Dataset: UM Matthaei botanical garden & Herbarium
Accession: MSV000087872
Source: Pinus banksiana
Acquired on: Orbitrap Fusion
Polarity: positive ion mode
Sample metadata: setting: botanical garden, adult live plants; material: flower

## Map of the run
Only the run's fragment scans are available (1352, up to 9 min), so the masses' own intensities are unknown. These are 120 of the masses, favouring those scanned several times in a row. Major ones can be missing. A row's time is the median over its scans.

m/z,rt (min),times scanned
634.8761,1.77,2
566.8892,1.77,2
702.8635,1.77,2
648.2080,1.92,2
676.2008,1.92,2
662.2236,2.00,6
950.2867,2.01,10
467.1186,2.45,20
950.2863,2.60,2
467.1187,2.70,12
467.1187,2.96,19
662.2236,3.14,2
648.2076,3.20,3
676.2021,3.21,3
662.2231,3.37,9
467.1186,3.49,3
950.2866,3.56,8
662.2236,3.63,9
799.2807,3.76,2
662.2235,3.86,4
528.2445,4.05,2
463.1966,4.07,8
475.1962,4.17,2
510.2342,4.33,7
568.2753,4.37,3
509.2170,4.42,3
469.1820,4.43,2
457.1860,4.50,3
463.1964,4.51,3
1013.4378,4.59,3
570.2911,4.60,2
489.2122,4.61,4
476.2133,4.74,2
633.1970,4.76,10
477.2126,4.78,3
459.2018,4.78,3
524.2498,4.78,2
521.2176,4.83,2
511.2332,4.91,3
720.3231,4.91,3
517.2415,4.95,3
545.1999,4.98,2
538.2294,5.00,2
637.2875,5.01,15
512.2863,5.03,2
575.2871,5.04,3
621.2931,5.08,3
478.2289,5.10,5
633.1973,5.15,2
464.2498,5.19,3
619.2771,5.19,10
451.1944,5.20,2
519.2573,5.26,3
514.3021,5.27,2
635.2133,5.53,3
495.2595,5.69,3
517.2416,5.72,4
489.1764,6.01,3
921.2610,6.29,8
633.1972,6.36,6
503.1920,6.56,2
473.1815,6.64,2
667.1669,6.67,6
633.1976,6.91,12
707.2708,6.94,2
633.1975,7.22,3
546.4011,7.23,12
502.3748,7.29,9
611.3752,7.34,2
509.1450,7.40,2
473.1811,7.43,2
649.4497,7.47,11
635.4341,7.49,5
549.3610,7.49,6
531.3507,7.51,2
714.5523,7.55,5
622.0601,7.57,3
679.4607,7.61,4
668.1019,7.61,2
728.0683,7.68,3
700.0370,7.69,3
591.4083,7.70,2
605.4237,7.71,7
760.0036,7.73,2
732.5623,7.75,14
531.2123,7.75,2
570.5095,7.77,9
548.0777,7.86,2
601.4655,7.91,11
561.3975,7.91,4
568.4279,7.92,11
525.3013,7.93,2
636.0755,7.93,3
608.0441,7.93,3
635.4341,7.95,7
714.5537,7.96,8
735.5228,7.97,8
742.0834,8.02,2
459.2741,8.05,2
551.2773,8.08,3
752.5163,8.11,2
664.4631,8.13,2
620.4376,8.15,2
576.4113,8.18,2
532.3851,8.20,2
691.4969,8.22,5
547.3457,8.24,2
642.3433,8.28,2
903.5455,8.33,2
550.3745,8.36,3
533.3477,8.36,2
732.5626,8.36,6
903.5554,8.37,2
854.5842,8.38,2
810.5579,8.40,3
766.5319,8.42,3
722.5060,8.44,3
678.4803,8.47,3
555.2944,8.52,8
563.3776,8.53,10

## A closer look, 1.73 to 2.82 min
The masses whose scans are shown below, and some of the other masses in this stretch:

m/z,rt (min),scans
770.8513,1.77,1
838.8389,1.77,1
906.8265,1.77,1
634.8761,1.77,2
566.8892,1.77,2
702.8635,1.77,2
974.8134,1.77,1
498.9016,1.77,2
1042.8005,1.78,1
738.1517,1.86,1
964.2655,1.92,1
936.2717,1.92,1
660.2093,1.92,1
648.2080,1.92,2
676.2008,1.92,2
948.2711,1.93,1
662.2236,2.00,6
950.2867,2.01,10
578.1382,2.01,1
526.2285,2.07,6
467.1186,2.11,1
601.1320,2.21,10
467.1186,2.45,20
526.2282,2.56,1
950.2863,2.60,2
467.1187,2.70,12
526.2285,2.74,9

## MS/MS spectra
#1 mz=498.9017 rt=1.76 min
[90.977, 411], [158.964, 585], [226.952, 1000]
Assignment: Reads as salt cluster ion. Confidence 0.96.

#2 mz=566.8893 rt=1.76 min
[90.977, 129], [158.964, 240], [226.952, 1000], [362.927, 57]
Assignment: Reads as salt cluster ion. Confidence 0.80.

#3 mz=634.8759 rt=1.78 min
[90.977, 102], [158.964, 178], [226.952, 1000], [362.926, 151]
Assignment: Reads as salt cluster ion. Confidence 0.80.

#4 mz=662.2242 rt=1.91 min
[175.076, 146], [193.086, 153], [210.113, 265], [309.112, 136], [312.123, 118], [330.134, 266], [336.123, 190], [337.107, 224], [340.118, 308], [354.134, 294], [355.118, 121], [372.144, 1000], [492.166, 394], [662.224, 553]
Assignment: C35H36NO12+; most likely C35H35NO12 as [M+H]+. No structure assigned. Confidence 0.94.
Peaks:
  175.076 C11H11O2+
  193.086 C11H13O3+
  210.113 C11H16NO3+
  309.112 C19H17O4+
  312.123 C18H18NO4+
  330.134 C18H20NO5+
  336.123 C20H18NO4+
  337.107 C20H17O5+
  340.118 C19H18NO5+
  354.134 C20H20NO5+
  355.118 C20H19O6+
  372.144 C20H22NO6+
  492.166 C27H26NO8+
  662.224 C35H36NO12+ (precursor)

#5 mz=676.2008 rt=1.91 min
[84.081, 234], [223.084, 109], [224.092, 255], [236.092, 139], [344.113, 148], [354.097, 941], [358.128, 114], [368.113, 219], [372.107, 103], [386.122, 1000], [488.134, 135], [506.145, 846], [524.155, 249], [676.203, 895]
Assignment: Tentative formulas, best first: C28H39NO16P+ 0.57; C35H34NO13+ 0.33. If C28H39NO16P+: peaks explained: 488.134 C20H27NO11P+, 354.097 C19H16NO6+, 344.113 C18H18NO6+, 236.092 C12H14NO4+, 224.092 C11H14NO4+, 84.081 C5H10N+.

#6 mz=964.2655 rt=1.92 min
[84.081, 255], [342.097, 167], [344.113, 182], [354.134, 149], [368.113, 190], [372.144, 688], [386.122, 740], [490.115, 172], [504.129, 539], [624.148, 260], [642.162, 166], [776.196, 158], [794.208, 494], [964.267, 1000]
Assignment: Low-mass fragments fit 84.081 C5H10N+. Possible markers: 84.081 (lysine or pipecolate immonium).

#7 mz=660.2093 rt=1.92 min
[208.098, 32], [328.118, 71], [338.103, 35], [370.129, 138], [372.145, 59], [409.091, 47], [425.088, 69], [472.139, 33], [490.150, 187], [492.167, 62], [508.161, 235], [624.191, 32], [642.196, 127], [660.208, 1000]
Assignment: Losses from the precursor: 2 H2O to 624.191. Tentative formulas, best first: C30H37F3NO10S+ 0.67; C35H34NO12+ 0.29. If C30H37F3NO10S+: peaks explained: 642.196 C30H35F3NO9S+, 624.191 C30H33F3NO8S+.

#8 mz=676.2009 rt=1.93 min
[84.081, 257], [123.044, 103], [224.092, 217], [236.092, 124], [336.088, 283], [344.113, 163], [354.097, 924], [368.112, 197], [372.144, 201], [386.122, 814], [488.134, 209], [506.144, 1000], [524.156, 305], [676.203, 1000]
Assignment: Low-mass fragments fit 123.044 C7H7O2+, 84.081 C5H10N+. Possible markers: 84.081 (lysine or pipecolate immonium). Tentative formulas, best first: C28H39NO16P+ 0.16; C35H34NO13+ 0.08.

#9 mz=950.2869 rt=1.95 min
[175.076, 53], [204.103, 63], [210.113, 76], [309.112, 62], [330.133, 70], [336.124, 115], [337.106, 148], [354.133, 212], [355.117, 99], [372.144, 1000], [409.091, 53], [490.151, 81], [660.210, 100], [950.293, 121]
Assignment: Ion formula probably C43H52NO23+. Another ion of the same compound would help confirm this. Confidence 0.51.
Peaks:
  175.076 C11H11O2+
  204.103 C12H14NO2+
  210.113 C11H16NO3+
  309.112 C19H17O4+
  330.133 C18H20NO5+
  336.124 C20H18NO4+
  337.106 C20H17O5+
  354.133 C20H20NO5+
  355.117 C20H19O6+
  372.144 C20H22NO6+
  409.091 C22H17O8+
  490.151 C27H24NO8+
  660.210 C35H34NO12+
  950.293 C43H52NO23+ (precursor)

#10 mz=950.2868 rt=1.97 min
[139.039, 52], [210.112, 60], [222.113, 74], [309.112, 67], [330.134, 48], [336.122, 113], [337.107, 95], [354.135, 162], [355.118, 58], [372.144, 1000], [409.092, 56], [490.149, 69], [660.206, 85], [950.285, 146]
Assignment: Ion formula probably C43H52NO23+. Another ion of the same compound would help confirm this. Confidence 0.65.
Peaks:
  139.039 C7H7O3+
  210.112 C11H16NO3+
  222.113 C12H16NO3+
  309.112 C19H17O4+
  330.134 C18H20NO5+
  336.122 C20H18NO4+
  337.107 C20H17O5+
  354.135 C20H20NO5+
  355.118 C20H19O6+
  372.144 C20H22NO6+
  409.092 C22H17O8+
  490.149 C27H24NO8+
  950.285 C43H52NO23+ (precursor)

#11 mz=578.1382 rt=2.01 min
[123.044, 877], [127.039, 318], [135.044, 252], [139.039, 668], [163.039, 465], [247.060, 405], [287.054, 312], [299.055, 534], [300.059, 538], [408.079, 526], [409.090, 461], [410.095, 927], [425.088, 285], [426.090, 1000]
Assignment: Low-mass fragments fit 127.039 C6H7O3+, 123.044 C7H7O2+. Tentative formulas, best first: C26H25N3NaO11+ 0.10.

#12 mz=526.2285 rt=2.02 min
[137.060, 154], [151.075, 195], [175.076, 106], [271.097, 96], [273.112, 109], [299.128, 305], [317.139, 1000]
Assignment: Tentatively 4,7'-Epoxy-3'-methoxy-4',5,9,9'-lignanetetrol 9'-glucoside, COc1cc(C2Oc3c(O)cc(CCCO)cc3C2COC2OC(CO)C(O)C(O)C2O)ccc1O or a related isomer (C25H32O11, [M+NH4]+). Confidence 0.52. Class: 2-arylbenzofuran flavonoids.
Candidates for C25H32O11 [M+NH4]+, with the chance of each:
  4,7'-Epoxy-3'-methoxy-4',5,9,9'-lignanetetrol 9'-glucoside, COc1cc(C2Oc3c(O)cc(CCCO)cc3C2COC2OC(CO)C(O)C(O)C2O)ccc1O 0.28
  Massonianoside D, COc1cc(C2Oc3c(O)cc(CCCO)cc3C2CO)ccc1OC1OC(CO)C(O)C(O)C1O 0.04
  something else 0.68
Peaks:
  137.060 C8H9O2+
  151.075 C9H11O2+
  175.076 C11H11O2+
  271.097 C16H15O4+
  273.112 C16H17O4+
  299.128 C18H19O4+
  317.139 C18H21O5+

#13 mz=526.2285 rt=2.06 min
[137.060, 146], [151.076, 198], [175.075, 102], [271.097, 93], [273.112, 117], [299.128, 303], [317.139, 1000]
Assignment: Tentatively 4,7'-Epoxy-3'-methoxy-4',5,9,9'-lignanetetrol 9'-glucoside, COc1cc(C2Oc3c(O)cc(CCCO)cc3C2COC2OC(CO)C(O)C(O)C2O)ccc1O or a related isomer (C25H32O11, [M+NH4]+). Confidence 0.52. Class: 2-arylbenzofuran flavonoids.
Candidates for C25H32O11 [M+NH4]+, with the chance of each:
  4,7'-Epoxy-3'-methoxy-4',5,9,9'-lignanetetrol 9'-glucoside, COc1cc(C2Oc3c(O)cc(CCCO)cc3C2COC2OC(CO)C(O)C(O)C2O)ccc1O 0.28
  Massonianoside D, COc1cc(C2Oc3c(O)cc(CCCO)cc3C2CO)ccc1OC1OC(CO)C(O)C(O)C1O 0.04
  something else 0.68
Peaks:
  137.060 C8H9O2+
  151.076 C9H11O2+
  175.075 C11H11O2+
  271.097 C16H15O4+
  273.112 C16H17O4+
  299.128 C18H19O4+
  317.139 C18H21O5+

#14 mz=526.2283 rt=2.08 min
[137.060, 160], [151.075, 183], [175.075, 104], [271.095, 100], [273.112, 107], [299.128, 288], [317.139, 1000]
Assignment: Tentatively 4,7'-Epoxy-3'-methoxy-4',5,9,9'-lignanetetrol 9'-glucoside, COc1cc(C2Oc3c(O)cc(CCCO)cc3C2COC2OC(CO)C(O)C(O)C2O)ccc1O or a related isomer (C25H32O11, [M+NH4]+). Confidence 0.52. Class: 2-arylbenzofuran flavonoids.
Candidates for C25H32O11 [M+NH4]+, with the chance of each:
  4,7'-Epoxy-3'-methoxy-4',5,9,9'-lignanetetrol 9'-glucoside, COc1cc(C2Oc3c(O)cc(CCCO)cc3C2COC2OC(CO)C(O)C(O)C2O)ccc1O 0.28
  Massonianoside D, COc1cc(C2Oc3c(O)cc(CCCO)cc3C2CO)ccc1OC1OC(CO)C(O)C(O)C1O 0.04
  something else 0.68
Peaks:
  137.060 C8H9O2+
  151.075 C9H11O2+
  175.075 C11H11O2+
  271.095 C16H15O4+
  273.112 C16H17O4+
  299.128 C18H19O4+
  317.139 C18H21O5+

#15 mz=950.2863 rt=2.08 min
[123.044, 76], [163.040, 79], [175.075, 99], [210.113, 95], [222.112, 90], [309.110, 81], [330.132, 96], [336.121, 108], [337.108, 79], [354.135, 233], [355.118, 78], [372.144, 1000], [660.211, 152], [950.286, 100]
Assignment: Low-mass fragments fit 123.044 C7H7O2+.

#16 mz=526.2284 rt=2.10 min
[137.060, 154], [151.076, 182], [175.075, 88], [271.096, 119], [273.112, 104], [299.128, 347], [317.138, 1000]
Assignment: Tentatively 4,7'-Epoxy-3'-methoxy-4',5,9,9'-lignanetetrol 9'-glucoside, COc1cc(C2Oc3c(O)cc(CCCO)cc3C2COC2OC(CO)C(O)C(O)C2O)ccc1O or a related isomer (C25H32O11, [M+NH4]+). Confidence 0.52. Class: 2-arylbenzofuran flavonoids.
Candidates for C25H32O11 [M+NH4]+, with the chance of each:
  4,7'-Epoxy-3'-methoxy-4',5,9,9'-lignanetetrol 9'-glucoside, COc1cc(C2Oc3c(O)cc(CCCO)cc3C2COC2OC(CO)C(O)C(O)C2O)ccc1O 0.28
  Massonianoside D, COc1cc(C2Oc3c(O)cc(CCCO)cc3C2CO)ccc1OC1OC(CO)C(O)C(O)C1O 0.04
  something else 0.68
Peaks:
  137.060 C8H9O2+
  151.076 C9H11O2+
  175.075 C11H11O2+
  271.096 C16H15O4+
  273.112 C16H17O4+
  299.128 C18H19O4+
  317.138 C18H21O5+

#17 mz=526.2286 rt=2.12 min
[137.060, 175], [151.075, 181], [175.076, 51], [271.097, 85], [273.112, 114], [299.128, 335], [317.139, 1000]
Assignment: Tentatively 4,7'-Epoxy-3'-methoxy-4',5,9,9'-lignanetetrol 9'-glucoside, COc1cc(C2Oc3c(O)cc(CCCO)cc3C2COC2OC(CO)C(O)C(O)C2O)ccc1O or a related isomer (C25H32O11, [M+NH4]+). Confidence 0.52. Class: 2-arylbenzofuran flavonoids.
Candidates for C25H32O11 [M+NH4]+, with the chance of each:
  4,7'-Epoxy-3'-methoxy-4',5,9,9'-lignanetetrol 9'-glucoside, COc1cc(C2Oc3c(O)cc(CCCO)cc3C2COC2OC(CO)C(O)C(O)C2O)ccc1O 0.28
  Massonianoside D, COc1cc(C2Oc3c(O)cc(CCCO)cc3C2CO)ccc1OC1OC(CO)C(O)C(O)C1O 0.04
  something else 0.68
Peaks:
  137.060 C8H9O2+
  151.075 C9H11O2+
  175.076 C11H11O2+
  271.097 C16H15O4+
  273.112 C16H17O4+
  299.128 C18H19O4+
  317.139 C18H21O5+

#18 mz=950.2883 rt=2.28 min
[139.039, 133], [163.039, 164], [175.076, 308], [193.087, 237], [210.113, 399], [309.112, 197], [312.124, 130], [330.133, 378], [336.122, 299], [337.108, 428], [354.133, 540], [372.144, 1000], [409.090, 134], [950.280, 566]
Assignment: Not annotated.

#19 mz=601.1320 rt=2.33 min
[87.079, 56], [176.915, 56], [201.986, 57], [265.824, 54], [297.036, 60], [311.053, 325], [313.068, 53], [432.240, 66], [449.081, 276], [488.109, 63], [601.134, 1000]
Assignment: Ion formula C30H26NaO12+; adduct and structure open. A better scan would help confirm this.

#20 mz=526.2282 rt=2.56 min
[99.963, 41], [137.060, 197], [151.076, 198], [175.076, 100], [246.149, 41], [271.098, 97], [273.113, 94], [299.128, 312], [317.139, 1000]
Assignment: Tentatively 4,7'-Epoxy-3'-methoxy-4',5,9,9'-lignanetetrol 9'-glucoside, COc1cc(C2Oc3c(O)cc(CCCO)cc3C2COC2OC(CO)C(O)C(O)C2O)ccc1O or a related isomer (C25H32O11, [M+NH4]+). Confidence 0.52. Class: 2-arylbenzofuran flavonoids.
Candidates for C25H32O11 [M+NH4]+, with the chance of each:
  4,7'-Epoxy-3'-methoxy-4',5,9,9'-lignanetetrol 9'-glucoside, COc1cc(C2Oc3c(O)cc(CCCO)cc3C2COC2OC(CO)C(O)C(O)C2O)ccc1O 0.28
  Massonianoside D, COc1cc(C2Oc3c(O)cc(CCCO)cc3C2CO)ccc1OC1OC(CO)C(O)C(O)C1O 0.04
  something else 0.68
Peaks:
  137.060 C8H9O2+
  151.076 C9H11O2+
  175.076 C11H11O2+
  246.149 C15H20NO2+
  271.098 C16H15O4+
  273.113 C16H17O4+
  299.128 C18H19O4+
  317.139 C18H21O5+

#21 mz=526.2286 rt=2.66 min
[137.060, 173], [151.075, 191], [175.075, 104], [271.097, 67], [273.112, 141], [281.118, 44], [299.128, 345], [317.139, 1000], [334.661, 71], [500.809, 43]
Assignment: Tentatively 4,7'-Epoxy-3'-methoxy-4',5,9,9'-lignanetetrol 9'-glucoside, COc1cc(C2Oc3c(O)cc(CCCO)cc3C2COC2OC(CO)C(O)C(O)C2O)ccc1O or a related isomer (C25H32O11, [M+NH4]+). Confidence 0.52. Class: 2-arylbenzofuran flavonoids.
Candidates for C25H32O11 [M+NH4]+, with the chance of each:
  4,7'-Epoxy-3'-methoxy-4',5,9,9'-lignanetetrol 9'-glucoside, COc1cc(C2Oc3c(O)cc(CCCO)cc3C2COC2OC(CO)C(O)C(O)C2O)ccc1O 0.28
  Massonianoside D, COc1cc(C2Oc3c(O)cc(CCCO)cc3C2CO)ccc1OC1OC(CO)C(O)C(O)C1O 0.04
  something else 0.68
Peaks:
  137.060 C8H9O2+
  151.075 C9H11O2+
  175.075 C11H11O2+
  271.097 C16H15O4+
  273.112 C16H17O4+
  281.118 C18H17O3+
  299.128 C18H19O4+
  317.139 C18H21O5+

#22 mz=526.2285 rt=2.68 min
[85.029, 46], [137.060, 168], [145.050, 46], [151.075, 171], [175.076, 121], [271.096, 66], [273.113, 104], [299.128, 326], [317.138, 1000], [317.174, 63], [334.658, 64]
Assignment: Tentatively 4,7'-Epoxy-3'-methoxy-4',5,9,9'-lignanetetrol 9'-glucoside, COc1cc(C2Oc3c(O)cc(CCCO)cc3C2COC2OC(CO)C(O)C(O)C2O)ccc1O or a related isomer (C25H32O11, [M+NH4]+). Confidence 0.52. Class: 2-arylbenzofuran flavonoids.
Candidates for C25H32O11 [M+NH4]+, with the chance of each:
  4,7'-Epoxy-3'-methoxy-4',5,9,9'-lignanetetrol 9'-glucoside, COc1cc(C2Oc3c(O)cc(CCCO)cc3C2COC2OC(CO)C(O)C(O)C2O)ccc1O 0.28
  Massonianoside D, COc1cc(C2Oc3c(O)cc(CCCO)cc3C2CO)ccc1OC1OC(CO)C(O)C(O)C1O 0.04
  something else 0.68
Peaks:
  85.029 C4H5O2+
  137.060 C8H9O2+
  145.050 C6H9O4+
  151.075 C9H11O2+
  175.076 C11H11O2+
  271.096 C16H15O4+
  273.113 C16H17O4+
  299.128 C18H19O4+
  317.138 C18H21O5+
  317.174 C19H25O4+

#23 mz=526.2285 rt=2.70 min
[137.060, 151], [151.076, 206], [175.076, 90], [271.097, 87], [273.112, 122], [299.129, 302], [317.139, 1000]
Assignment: Tentatively 4,7'-Epoxy-3'-methoxy-4',5,9,9'-lignanetetrol 9'-glucoside, COc1cc(C2Oc3c(O)cc(CCCO)cc3C2COC2OC(CO)C(O)C(O)C2O)ccc1O or a related isomer (C25H32O11, [M+NH4]+). Confidence 0.52. Class: 2-arylbenzofuran flavonoids.
Candidates for C25H32O11 [M+NH4]+, with the chance of each:
  4,7'-Epoxy-3'-methoxy-4',5,9,9'-lignanetetrol 9'-glucoside, COc1cc(C2Oc3c(O)cc(CCCO)cc3C2COC2OC(CO)C(O)C(O)C2O)ccc1O 0.28
  Massonianoside D, COc1cc(C2Oc3c(O)cc(CCCO)cc3C2CO)ccc1OC1OC(CO)C(O)C(O)C1O 0.04
  something else 0.68
Peaks:
  137.060 C8H9O2+
  151.076 C9H11O2+
  175.076 C11H11O2+
  271.097 C16H15O4+
  273.112 C16H17O4+
  299.129 C18H19O4+
  317.139 C18H21O5+

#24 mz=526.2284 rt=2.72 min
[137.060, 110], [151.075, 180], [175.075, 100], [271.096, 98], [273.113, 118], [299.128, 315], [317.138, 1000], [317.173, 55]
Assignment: Tentatively 4,7'-Epoxy-3'-methoxy-4',5,9,9'-lignanetetrol 9'-glucoside, COc1cc(C2Oc3c(O)cc(CCCO)cc3C2COC2OC(CO)C(O)C(O)C2O)ccc1O or a related isomer (C25H32O11, [M+NH4]+). Confidence 0.52.
Candidates for C25H32O11 [M+NH4]+, with the chance of each:
  4,7'-Epoxy-3'-methoxy-4',5,9,9'-lignanetetrol 9'-glucoside, COc1cc(C2Oc3c(O)cc(CCCO)cc3C2COC2OC(CO)C(O)C(O)C2O)ccc1O 0.28
  Massonianoside D, COc1cc(C2Oc3c(O)cc(CCCO)cc3C2CO)ccc1OC1OC(CO)C(O)C(O)C1O 0.04
  something else 0.68
Peaks:
  137.060 C8H9O2+
  151.075 C9H11O2+
  175.075 C11H11O2+
  271.096 C16H15O4+
  273.113 C16H17O4+
  299.128 C18H19O4+
  317.138 C18H21O5+
  317.173 C19H25O4+

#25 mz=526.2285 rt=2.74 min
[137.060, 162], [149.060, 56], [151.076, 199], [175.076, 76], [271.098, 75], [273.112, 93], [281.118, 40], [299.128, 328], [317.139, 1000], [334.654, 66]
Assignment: Tentatively 4,7'-Epoxy-3'-methoxy-4',5,9,9'-lignanetetrol 9'-glucoside, COc1cc(C2Oc3c(O)cc(CCCO)cc3C2COC2OC(CO)C(O)C(O)C2O)ccc1O or a related isomer (C25H32O11, [M+NH4]+). Confidence 0.52. Class: 2-arylbenzofuran flavonoids.
Candidates for C25H32O11 [M+NH4]+, with the chance of each:
  4,7'-Epoxy-3'-methoxy-4',5,9,9'-lignanetetrol 9'-glucoside, COc1cc(C2Oc3c(O)cc(CCCO)cc3C2COC2OC(CO)C(O)C(O)C2O)ccc1O 0.28
  Massonianoside D, COc1cc(C2Oc3c(O)cc(CCCO)cc3C2CO)ccc1OC1OC(CO)C(O)C(O)C1O 0.04
  something else 0.68
Peaks:
  137.060 C8H9O2+
  149.060 C9H9O2+
  151.076 C9H11O2+
  175.076 C11H11O2+
  271.098 C16H15O4+
  273.112 C16H17O4+
  281.118 C18H17O3+
  299.128 C18H19O4+
  317.139 C18H21O5+

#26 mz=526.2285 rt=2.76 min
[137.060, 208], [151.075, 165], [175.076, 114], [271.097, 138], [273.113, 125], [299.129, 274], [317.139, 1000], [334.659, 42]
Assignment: Tentatively 4,7'-Epoxy-3'-methoxy-4',5,9,9'-lignanetetrol 9'-glucoside, COc1cc(C2Oc3c(O)cc(CCCO)cc3C2COC2OC(CO)C(O)C(O)C2O)ccc1O or a related isomer (C25H32O11, [M+NH4]+). Confidence 0.52. Class: 2-arylbenzofuran flavonoids.
Candidates for C25H32O11 [M+NH4]+, with the chance of each:
  4,7'-Epoxy-3'-methoxy-4',5,9,9'-lignanetetrol 9'-glucoside, COc1cc(C2Oc3c(O)cc(CCCO)cc3C2COC2OC(CO)C(O)C(O)C2O)ccc1O 0.28
  Massonianoside D, COc1cc(C2Oc3c(O)cc(CCCO)cc3C2CO)ccc1OC1OC(CO)C(O)C(O)C1O 0.04
  something else 0.68
Peaks:
  137.060 C8H9O2+
  151.075 C9H11O2+
  175.076 C11H11O2+
  271.097 C16H15O4+
  273.113 C16H17O4+
  299.129 C18H19O4+
  317.139 C18H21O5+

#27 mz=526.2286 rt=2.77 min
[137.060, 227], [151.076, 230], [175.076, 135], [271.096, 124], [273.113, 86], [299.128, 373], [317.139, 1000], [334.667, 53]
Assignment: Tentatively 4,7'-Epoxy-3'-methoxy-4',5,9,9'-lignanetetrol 9'-glucoside, COc1cc(C2Oc3c(O)cc(CCCO)cc3C2COC2OC(CO)C(O)C(O)C2O)ccc1O or a related isomer (C25H32O11, [M+NH4]+). Confidence 0.52. Class: 2-arylbenzofuran flavonoids.
Candidates for C25H32O11 [M+NH4]+, with the chance of each:
  4,7'-Epoxy-3'-methoxy-4',5,9,9'-lignanetetrol 9'-glucoside, COc1cc(C2Oc3c(O)cc(CCCO)cc3C2COC2OC(CO)C(O)C(O)C2O)ccc1O 0.28
  Massonianoside D, COc1cc(C2Oc3c(O)cc(CCCO)cc3C2CO)ccc1OC1OC(CO)C(O)C(O)C1O 0.04
  something else 0.68
Peaks:
  137.060 C8H9O2+
  151.076 C9H11O2+
  175.076 C11H11O2+
  271.096 C16H15O4+
  273.113 C16H17O4+
  299.128 C18H19O4+
  317.139 C18H21O5+

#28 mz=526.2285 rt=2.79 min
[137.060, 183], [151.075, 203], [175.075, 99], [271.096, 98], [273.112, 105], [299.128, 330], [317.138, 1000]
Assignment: Tentatively 4,7'-Epoxy-3'-methoxy-4',5,9,9'-lignanetetrol 9'-glucoside, COc1cc(C2Oc3c(O)cc(CCCO)cc3C2COC2OC(CO)C(O)C(O)C2O)ccc1O or a related isomer (C25H32O11, [M+NH4]+). Confidence 0.52.
Candidates for C25H32O11 [M+NH4]+, with the chance of each:
  4,7'-Epoxy-3'-methoxy-4',5,9,9'-lignanetetrol 9'-glucoside, COc1cc(C2Oc3c(O)cc(CCCO)cc3C2COC2OC(CO)C(O)C(O)C2O)ccc1O 0.28
  Massonianoside D, COc1cc(C2Oc3c(O)cc(CCCO)cc3C2CO)ccc1OC1OC(CO)C(O)C(O)C1O 0.04
  something else 0.68
Peaks:
  137.060 C8H9O2+
  151.075 C9H11O2+
  175.075 C11H11O2+
  271.096 C16H15O4+
  273.112 C16H17O4+
  299.128 C18H19O4+
  317.138 C18H21O5+

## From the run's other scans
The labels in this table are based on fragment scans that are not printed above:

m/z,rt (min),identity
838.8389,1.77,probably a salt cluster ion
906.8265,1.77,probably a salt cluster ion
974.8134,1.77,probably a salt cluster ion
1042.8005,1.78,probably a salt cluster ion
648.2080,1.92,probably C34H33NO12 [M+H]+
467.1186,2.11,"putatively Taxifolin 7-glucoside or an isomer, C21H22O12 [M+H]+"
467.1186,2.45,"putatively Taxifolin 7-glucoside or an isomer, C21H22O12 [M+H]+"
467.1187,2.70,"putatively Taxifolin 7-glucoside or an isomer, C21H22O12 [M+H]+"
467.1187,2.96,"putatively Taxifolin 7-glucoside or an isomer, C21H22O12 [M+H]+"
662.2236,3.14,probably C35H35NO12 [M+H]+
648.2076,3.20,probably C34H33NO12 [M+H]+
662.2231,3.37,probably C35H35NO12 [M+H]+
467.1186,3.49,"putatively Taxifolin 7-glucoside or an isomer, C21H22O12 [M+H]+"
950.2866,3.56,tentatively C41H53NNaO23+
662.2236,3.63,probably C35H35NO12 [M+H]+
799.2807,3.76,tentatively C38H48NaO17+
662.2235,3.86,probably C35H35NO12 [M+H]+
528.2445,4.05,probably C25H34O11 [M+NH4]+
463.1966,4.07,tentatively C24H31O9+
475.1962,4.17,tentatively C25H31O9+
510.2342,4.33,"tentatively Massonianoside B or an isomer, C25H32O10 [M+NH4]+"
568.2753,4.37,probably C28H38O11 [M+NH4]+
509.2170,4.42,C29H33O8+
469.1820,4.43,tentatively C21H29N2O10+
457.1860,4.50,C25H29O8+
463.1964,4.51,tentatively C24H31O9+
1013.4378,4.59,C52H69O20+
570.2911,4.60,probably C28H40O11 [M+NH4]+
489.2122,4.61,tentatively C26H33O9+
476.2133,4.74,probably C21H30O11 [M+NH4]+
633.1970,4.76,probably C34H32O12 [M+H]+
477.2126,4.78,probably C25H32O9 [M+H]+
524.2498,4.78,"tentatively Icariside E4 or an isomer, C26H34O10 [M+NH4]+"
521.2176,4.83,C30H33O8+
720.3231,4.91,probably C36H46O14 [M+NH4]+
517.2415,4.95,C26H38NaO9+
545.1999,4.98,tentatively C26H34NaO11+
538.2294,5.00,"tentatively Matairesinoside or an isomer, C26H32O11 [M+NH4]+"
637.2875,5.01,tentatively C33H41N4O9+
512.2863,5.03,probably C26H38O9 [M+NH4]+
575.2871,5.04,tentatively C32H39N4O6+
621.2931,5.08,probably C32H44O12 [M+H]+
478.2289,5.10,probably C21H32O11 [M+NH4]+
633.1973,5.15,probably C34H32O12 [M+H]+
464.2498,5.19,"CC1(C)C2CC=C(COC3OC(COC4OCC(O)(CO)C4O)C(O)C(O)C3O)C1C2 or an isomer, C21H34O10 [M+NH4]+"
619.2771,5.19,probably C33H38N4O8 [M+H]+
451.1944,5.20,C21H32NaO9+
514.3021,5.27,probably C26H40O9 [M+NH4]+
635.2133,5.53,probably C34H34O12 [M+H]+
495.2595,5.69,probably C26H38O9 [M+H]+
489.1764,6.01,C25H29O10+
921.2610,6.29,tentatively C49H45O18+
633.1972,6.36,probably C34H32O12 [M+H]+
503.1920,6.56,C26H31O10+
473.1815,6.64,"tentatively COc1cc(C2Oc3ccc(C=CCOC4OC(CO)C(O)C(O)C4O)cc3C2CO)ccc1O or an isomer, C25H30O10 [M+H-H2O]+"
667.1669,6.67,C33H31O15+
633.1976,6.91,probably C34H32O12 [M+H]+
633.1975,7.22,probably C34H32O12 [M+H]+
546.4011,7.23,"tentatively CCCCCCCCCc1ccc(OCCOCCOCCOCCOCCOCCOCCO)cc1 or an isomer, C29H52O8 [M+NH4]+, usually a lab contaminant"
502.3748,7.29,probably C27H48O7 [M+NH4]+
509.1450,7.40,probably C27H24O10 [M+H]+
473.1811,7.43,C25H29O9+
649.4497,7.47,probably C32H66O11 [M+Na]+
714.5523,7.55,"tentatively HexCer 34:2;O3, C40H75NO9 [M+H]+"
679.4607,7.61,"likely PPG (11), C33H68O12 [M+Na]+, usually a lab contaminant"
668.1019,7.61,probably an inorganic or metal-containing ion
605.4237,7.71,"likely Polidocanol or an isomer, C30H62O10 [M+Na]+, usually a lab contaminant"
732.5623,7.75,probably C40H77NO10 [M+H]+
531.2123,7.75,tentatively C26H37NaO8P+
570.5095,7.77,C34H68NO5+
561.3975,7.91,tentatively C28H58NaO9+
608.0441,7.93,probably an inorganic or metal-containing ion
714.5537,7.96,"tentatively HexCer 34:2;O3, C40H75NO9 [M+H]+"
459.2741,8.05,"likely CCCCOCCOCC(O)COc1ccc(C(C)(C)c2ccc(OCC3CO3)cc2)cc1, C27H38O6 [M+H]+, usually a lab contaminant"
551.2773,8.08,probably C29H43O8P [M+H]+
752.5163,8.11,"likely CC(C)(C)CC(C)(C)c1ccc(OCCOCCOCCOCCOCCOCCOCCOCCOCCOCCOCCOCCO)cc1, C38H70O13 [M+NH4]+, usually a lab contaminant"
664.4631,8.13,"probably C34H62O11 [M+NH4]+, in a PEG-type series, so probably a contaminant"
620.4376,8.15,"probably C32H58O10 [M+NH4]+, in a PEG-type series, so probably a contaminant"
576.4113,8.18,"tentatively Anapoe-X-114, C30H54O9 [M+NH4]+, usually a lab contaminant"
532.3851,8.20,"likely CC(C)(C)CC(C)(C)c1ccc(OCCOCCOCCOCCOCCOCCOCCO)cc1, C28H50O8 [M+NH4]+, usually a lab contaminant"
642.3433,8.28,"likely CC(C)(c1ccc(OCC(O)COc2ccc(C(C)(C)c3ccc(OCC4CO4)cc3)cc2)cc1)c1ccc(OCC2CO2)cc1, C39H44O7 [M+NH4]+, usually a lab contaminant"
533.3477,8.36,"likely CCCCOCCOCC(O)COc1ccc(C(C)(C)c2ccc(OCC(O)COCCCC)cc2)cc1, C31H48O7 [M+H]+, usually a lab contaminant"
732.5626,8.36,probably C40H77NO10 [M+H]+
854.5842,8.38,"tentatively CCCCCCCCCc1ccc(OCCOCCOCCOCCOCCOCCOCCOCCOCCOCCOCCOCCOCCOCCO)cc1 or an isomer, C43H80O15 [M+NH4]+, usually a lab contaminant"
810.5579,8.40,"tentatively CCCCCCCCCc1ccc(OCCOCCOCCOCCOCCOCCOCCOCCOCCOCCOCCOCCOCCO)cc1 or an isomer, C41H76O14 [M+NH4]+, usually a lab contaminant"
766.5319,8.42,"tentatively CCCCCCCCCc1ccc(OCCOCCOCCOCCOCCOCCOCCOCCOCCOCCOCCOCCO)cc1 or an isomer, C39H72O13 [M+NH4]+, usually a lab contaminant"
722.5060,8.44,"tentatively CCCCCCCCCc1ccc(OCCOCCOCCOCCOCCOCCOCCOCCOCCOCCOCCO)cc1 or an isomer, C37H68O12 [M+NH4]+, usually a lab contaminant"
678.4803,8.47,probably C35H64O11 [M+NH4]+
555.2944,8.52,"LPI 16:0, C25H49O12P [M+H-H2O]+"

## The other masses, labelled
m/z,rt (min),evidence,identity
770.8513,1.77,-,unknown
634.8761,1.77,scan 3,probably a salt cluster ion
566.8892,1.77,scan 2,probably a salt cluster ion
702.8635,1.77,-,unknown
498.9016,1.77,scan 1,probably a salt cluster ion
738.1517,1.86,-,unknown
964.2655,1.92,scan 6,unknown
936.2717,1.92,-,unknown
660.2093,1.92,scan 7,unknown
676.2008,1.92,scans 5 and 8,unknown
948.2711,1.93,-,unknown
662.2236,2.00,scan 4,probably C35H35NO12 [M+H]+
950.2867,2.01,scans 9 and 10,tentatively C43H52NO23+
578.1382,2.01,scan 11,unknown
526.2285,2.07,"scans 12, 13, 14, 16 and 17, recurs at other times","tentatively 4,7'-Epoxy-3'-methoxy-4',5,9,9'-lignanetetrol 9'-glucoside or an isomer, C25H32O11 [M+NH4]+ (perhaps background, or a peak's tail)"
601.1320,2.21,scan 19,probably C30H26NaO12+
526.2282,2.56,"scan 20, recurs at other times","tentatively 4,7'-Epoxy-3'-methoxy-4',5,9,9'-lignanetetrol 9'-glucoside or an isomer, C25H32O11 [M+NH4]+ (perhaps background, or a peak's tail)"
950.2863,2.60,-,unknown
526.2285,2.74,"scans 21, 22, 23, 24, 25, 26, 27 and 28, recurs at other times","tentatively 4,7'-Epoxy-3'-methoxy-4',5,9,9'-lignanetetrol 9'-glucoside or an isomer, C25H32O11 [M+NH4]+ (perhaps background, or a peak's tail)"
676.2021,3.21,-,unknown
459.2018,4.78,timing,probably [M+H-H2O]+ of the molecule that gives 477.2126 (C25H32O9)
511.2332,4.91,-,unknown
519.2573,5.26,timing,probably [M+Na]+ of the molecule that gives 514.3021 (C26H40O9)
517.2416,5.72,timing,probably [M+Na]+ of the molecule that gives 495.2595 (C26H38O9)
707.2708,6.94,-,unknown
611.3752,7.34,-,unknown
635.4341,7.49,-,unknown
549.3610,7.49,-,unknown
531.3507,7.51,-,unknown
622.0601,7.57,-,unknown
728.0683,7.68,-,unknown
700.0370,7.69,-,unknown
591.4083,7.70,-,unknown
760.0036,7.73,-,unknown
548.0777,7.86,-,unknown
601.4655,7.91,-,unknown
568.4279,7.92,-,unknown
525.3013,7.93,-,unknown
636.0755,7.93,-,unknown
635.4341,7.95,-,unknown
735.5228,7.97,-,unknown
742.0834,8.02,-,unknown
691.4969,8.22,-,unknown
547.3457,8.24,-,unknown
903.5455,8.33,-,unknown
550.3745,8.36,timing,"probably [M+NH4]+ of the molecule that gives 533.3477 (C31H48O7), usually a lab contaminant"
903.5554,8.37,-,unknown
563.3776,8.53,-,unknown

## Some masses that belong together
- At 4.78 min, 2 masses probably come from one molecule, C25H32O9: 477.2126 [M+H]+ and 459.2018 [M+H-H2O]+.
- At 5.27 min, 2 masses probably come from one molecule, C26H40O9: 514.3021 [M+NH4]+ and 519.2573 [M+Na]+.
- At 5.69 min, 2 masses probably come from one molecule, C26H38O9: 495.2595 [M+H]+ and 517.2416 [M+Na]+.
- At 8.36 min, 2 masses probably come from one molecule, likely CCCCOCCOCC(O)COc1ccc(C(C)(C)c2ccc(OCC(O)COCCCC)cc2)cc1 (C31H48O7), usually a lab contaminant: 533.3477 [M+H]+ and 550.3745 [M+NH4]+.